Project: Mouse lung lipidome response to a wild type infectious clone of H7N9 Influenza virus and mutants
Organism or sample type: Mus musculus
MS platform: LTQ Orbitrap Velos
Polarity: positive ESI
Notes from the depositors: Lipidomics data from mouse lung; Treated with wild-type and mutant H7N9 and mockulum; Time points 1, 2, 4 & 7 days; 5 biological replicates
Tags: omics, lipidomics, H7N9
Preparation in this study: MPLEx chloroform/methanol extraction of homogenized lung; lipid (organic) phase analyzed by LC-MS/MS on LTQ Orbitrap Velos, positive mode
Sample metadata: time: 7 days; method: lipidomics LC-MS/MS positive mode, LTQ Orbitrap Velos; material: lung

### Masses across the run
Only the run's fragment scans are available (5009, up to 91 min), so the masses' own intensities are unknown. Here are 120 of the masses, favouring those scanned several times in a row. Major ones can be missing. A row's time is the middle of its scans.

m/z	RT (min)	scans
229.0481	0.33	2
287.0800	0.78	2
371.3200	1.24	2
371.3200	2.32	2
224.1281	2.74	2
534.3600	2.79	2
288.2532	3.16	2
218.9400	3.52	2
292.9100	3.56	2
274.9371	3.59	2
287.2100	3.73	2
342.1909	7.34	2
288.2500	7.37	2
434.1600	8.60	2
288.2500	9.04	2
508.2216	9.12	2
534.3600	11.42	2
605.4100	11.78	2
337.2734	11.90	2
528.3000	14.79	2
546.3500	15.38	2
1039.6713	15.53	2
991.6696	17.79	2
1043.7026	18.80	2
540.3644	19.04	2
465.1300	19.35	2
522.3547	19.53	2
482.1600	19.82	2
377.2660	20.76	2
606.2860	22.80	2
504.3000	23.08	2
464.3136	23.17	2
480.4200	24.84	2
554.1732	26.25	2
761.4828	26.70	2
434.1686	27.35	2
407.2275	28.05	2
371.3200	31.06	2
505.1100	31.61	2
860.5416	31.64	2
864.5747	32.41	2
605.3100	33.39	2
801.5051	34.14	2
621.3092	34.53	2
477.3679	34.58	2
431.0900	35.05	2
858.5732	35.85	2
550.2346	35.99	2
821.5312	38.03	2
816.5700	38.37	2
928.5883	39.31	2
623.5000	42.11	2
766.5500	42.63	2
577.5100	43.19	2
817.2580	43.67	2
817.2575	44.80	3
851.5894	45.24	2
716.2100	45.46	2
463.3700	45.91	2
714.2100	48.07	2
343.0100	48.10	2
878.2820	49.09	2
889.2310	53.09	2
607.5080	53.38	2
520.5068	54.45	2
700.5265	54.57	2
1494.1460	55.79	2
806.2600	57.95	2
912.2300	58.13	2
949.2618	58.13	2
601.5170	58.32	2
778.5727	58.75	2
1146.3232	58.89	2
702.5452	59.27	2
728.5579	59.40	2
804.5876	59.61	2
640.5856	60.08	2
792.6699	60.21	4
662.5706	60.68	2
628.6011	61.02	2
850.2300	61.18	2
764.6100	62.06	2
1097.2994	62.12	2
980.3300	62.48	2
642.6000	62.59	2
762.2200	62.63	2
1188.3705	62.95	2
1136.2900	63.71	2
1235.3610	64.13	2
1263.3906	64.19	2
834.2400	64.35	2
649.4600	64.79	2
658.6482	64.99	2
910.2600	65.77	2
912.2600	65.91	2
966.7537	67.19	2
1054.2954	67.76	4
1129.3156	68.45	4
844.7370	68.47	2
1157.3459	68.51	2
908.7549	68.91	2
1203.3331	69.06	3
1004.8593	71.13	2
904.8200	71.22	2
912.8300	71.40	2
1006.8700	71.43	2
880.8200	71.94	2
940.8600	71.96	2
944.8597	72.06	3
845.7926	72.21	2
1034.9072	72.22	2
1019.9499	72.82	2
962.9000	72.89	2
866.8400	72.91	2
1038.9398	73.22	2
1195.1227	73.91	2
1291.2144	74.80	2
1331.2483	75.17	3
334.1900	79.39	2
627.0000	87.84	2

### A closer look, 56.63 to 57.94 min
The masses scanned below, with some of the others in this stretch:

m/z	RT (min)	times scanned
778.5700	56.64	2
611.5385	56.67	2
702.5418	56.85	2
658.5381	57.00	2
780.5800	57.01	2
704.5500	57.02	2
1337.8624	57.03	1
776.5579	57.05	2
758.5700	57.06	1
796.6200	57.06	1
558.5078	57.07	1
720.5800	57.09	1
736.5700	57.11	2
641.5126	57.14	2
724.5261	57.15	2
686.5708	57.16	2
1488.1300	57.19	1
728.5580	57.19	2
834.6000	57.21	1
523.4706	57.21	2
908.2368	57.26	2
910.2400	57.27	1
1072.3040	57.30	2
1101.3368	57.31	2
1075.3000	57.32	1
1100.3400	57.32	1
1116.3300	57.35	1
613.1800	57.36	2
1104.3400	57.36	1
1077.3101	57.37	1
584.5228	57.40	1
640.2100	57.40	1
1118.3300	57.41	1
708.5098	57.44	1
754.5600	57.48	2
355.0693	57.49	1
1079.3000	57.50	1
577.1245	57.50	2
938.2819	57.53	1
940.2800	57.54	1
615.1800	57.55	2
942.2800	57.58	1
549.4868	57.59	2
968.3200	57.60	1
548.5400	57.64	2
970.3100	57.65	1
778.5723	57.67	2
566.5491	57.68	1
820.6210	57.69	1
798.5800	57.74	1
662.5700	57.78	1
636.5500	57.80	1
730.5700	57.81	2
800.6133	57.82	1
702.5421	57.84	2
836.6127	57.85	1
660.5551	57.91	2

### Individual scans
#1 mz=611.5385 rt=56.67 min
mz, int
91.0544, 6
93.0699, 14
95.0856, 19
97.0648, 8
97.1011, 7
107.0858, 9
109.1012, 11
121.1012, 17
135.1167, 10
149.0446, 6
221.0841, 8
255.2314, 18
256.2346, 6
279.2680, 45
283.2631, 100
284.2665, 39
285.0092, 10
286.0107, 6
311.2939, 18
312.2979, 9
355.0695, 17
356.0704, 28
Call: Fragments with one fitting formula: 149.0446 C5H9O5+, 135.1167 C10H15+, 121.1012 C9H13+, 109.1012 C8H13+, 107.0858 C8H11+, 97.1011 C7H13+, 97.0648 C6H9O+, 95.0856 C7H11+, 93.0699 C7H9+, 91.0544 C7H7+.

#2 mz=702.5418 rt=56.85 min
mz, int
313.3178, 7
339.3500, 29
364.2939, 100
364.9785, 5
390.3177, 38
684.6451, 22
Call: The ion is C39H77NO7P+. A better scan would help confirm this.

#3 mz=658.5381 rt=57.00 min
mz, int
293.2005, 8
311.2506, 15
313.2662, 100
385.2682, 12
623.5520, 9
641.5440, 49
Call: The ion is C41H72NO5+. A better scan would help confirm this. Some main peaks are unassigned, so the spectrum may be mixed.

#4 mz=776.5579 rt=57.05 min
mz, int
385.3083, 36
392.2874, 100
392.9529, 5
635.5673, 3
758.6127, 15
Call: Ion formula probably C45H79NO7P+. A better scan would help confirm this.

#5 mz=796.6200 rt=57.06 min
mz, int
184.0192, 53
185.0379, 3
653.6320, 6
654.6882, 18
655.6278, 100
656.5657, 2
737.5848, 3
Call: Ion C46H87NO7P+, likely [M+H-H2O]+ of C46H88NO8P; structure open. (p = 0.71)

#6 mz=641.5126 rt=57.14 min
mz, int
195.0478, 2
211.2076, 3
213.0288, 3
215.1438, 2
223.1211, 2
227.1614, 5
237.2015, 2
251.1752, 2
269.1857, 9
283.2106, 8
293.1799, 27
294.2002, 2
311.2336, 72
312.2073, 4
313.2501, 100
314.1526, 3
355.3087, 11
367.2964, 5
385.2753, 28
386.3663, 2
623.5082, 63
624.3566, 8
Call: The ion is C41H69O5+. A better scan would help confirm this.

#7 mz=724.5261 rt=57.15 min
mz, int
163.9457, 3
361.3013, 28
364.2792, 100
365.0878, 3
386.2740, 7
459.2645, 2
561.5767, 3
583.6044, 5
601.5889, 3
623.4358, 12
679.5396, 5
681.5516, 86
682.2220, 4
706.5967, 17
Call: The ion is C39H76NNaO7P+. A better scan would help confirm this.

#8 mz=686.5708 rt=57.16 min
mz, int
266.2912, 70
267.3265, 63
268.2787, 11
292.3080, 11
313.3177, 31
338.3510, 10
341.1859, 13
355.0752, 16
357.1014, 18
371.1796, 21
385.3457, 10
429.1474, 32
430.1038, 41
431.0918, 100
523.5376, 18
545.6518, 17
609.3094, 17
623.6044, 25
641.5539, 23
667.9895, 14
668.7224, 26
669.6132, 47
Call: Ion formula probably C43H76NO5+.

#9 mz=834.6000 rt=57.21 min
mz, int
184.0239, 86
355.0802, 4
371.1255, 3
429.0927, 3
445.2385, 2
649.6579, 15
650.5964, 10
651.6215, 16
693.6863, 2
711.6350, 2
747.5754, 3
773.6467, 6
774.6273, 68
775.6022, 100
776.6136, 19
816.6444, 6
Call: Ion formula probably C48H85NO8P+. (p = 0.71).
Peaks:
  775.6022 C47H84O6P+ (CHNO2 lost)
  184.0239 C7H6NO5+

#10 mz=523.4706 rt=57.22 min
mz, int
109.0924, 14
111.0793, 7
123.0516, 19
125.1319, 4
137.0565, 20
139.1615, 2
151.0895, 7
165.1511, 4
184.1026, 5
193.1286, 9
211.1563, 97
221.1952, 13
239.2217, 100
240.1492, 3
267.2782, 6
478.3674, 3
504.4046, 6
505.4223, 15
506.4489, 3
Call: The ion is C33H63O4+. A better scan would help confirm this.

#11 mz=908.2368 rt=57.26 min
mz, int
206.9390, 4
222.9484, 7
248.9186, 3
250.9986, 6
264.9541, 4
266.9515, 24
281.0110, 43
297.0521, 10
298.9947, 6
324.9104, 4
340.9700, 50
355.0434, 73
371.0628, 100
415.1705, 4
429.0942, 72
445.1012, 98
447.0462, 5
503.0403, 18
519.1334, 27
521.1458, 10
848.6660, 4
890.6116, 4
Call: Likely siloxane background ion. A better scan would help confirm this. (p = 0.93)

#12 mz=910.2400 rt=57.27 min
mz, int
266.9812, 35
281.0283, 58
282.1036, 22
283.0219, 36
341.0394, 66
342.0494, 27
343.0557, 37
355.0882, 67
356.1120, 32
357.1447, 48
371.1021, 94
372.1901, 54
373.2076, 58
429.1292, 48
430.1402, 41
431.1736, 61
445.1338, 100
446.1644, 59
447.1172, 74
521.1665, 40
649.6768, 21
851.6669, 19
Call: Likely siloxane background ion. A better scan would help confirm this. (p = 0.93)

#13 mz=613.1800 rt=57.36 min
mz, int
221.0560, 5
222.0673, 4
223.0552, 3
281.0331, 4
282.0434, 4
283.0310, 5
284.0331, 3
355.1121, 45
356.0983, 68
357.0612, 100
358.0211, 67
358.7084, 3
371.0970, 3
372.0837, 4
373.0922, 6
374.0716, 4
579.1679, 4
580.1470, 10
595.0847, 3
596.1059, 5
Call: Formula candidates: C33H29N2O10+, score 0.20.

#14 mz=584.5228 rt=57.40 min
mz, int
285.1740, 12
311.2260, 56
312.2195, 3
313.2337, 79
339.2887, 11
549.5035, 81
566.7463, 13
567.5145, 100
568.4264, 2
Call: Ion formula probably C35H70NO5+. Some main peaks are unassigned, so the spectrum may be mixed.

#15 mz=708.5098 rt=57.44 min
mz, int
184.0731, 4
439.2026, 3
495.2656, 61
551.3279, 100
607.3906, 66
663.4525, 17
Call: Mass differences fit C2H7N to 663.4525. Formula candidates: C44H71NO4P+, score 0.12.

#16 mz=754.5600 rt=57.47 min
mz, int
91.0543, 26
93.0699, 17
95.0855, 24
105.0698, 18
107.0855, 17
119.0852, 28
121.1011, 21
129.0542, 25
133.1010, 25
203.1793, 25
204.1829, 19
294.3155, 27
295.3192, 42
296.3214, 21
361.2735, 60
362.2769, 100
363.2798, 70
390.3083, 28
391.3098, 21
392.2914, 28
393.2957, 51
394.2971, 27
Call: Fragments with one fitting formula: 133.1010 C10H13+, 121.1011 C9H13+, 119.0852 C9H11+, 107.0855 C8H11+, 105.0698 C8H9+, 95.0855 C7H11+, 93.0699 C7H9+, 91.0543 C7H7+. Often a marker: 91.0543 (benzyl or tropylium); isomers are possible.

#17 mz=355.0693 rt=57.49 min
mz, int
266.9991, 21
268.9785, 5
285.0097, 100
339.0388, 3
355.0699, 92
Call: Likely siloxane background ion. (p = 0.95)

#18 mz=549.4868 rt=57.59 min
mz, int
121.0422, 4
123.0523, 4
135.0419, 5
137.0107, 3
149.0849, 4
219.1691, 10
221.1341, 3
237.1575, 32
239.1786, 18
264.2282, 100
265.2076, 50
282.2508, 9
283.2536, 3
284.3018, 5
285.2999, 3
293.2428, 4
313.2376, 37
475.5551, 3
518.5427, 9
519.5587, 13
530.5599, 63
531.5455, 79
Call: The ion is C35H65O4+. A better scan would help confirm this. Some main peaks are unassigned, so the spectrum may be mixed.

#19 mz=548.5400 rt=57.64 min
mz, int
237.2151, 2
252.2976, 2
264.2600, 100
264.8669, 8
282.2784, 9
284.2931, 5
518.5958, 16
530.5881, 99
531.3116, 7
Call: The ion is C36H70NO2+. A better scan would help confirm this. Some main peaks are unassigned, so the spectrum may be mixed.

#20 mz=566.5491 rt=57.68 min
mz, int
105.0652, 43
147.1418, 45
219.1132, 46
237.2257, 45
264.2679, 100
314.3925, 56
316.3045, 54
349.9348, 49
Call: Probably Cer 36:1;O2, C36H71NO3, as [M+H]+.

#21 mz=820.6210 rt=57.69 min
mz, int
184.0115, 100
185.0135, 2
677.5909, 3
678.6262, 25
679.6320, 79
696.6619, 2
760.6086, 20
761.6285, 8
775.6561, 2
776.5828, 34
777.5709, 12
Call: Ion formula probably C48H87NO7P+. A better scan would help confirm this.

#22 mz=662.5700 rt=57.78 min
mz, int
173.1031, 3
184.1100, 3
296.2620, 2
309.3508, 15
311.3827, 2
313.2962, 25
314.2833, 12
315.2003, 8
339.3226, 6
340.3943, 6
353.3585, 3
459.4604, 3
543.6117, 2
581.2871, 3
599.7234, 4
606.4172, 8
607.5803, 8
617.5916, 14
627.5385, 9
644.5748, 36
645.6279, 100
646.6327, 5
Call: The ion is C41H76NO5+. A better scan would help confirm this. Some main peaks are unassigned, so the spectrum may be mixed.

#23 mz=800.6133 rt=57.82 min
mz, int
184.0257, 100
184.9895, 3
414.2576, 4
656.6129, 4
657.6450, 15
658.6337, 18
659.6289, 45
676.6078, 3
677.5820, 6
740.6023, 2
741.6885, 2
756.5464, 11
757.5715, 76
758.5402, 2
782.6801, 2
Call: Ion formula probably C45H87NO8P+. A better scan would help confirm this.

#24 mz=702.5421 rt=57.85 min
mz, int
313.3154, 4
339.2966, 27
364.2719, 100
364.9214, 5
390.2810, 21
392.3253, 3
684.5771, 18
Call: Ion formula probably C39H77NO7P+. A better scan would help confirm this.

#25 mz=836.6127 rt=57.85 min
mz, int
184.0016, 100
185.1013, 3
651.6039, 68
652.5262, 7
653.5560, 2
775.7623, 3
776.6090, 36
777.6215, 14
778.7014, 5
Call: Ion formula probably C46H88NNaO8P+. This ion alone may not settle the call.

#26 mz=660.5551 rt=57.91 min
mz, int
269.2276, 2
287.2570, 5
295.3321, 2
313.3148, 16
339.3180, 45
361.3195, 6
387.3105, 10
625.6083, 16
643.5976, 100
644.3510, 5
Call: Ion formula probably C41H74NO5+. A better scan would help confirm this. Some main peaks are unassigned, so the spectrum may be mixed.

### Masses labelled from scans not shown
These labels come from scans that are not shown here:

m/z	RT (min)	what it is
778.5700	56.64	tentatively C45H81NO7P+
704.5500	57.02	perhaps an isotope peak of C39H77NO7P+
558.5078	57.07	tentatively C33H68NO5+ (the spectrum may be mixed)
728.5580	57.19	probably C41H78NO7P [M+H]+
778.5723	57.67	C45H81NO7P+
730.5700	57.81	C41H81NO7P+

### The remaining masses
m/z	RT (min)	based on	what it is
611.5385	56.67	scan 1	not assigned
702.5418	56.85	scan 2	probably C39H77NO7P+
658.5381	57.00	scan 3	probably C41H72NO5+ (the spectrum may be mixed)
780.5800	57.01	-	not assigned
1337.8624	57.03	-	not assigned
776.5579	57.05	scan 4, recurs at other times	tentatively C45H79NO7P+ (perhaps background, or a peak's tail)
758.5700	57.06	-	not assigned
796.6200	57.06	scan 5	probably C46H88NO8P [M+H-H2O]+
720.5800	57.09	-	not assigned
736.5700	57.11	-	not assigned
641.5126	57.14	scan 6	probably C41H69O5+
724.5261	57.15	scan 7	probably C39H76NNaO7P+
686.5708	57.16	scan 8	tentatively C43H76NO5+
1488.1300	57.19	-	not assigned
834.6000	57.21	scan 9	tentatively C48H85NO8P+
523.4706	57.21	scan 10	probably C33H63O4+
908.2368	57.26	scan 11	probably a siloxane background ion
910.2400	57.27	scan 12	probably a siloxane background ion
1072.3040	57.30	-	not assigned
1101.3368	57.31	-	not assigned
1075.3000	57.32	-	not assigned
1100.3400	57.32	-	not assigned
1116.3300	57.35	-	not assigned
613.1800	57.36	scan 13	not assigned
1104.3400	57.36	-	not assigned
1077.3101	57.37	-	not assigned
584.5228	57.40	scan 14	tentatively C35H70NO5+ (the spectrum may be mixed)
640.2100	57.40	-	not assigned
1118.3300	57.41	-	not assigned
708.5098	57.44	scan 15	not assigned
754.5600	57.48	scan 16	not assigned
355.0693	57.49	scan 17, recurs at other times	probably a siloxane background ion (perhaps background, or a peak's tail)
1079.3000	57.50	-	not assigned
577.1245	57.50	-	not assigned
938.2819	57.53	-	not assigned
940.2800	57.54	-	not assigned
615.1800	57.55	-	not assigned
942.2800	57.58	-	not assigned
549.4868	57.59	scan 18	probably C35H65O4+ (the spectrum may be mixed)
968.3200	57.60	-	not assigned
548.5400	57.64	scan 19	probably C36H70NO2+ (the spectrum may be mixed)
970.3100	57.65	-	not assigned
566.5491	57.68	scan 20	likely Cer 36:1;O2, C36H71NO3 [M+H]+
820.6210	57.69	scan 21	tentatively C48H87NO7P+
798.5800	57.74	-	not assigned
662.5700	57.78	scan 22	probably C41H76NO5+ (the spectrum may be mixed)
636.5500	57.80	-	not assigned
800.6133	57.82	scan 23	tentatively C45H87NO8P+
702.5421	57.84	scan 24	tentatively C39H77NO7P+
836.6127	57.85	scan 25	tentatively C46H88NNaO8P+
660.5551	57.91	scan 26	tentatively C41H74NO5+ (the spectrum may be mixed)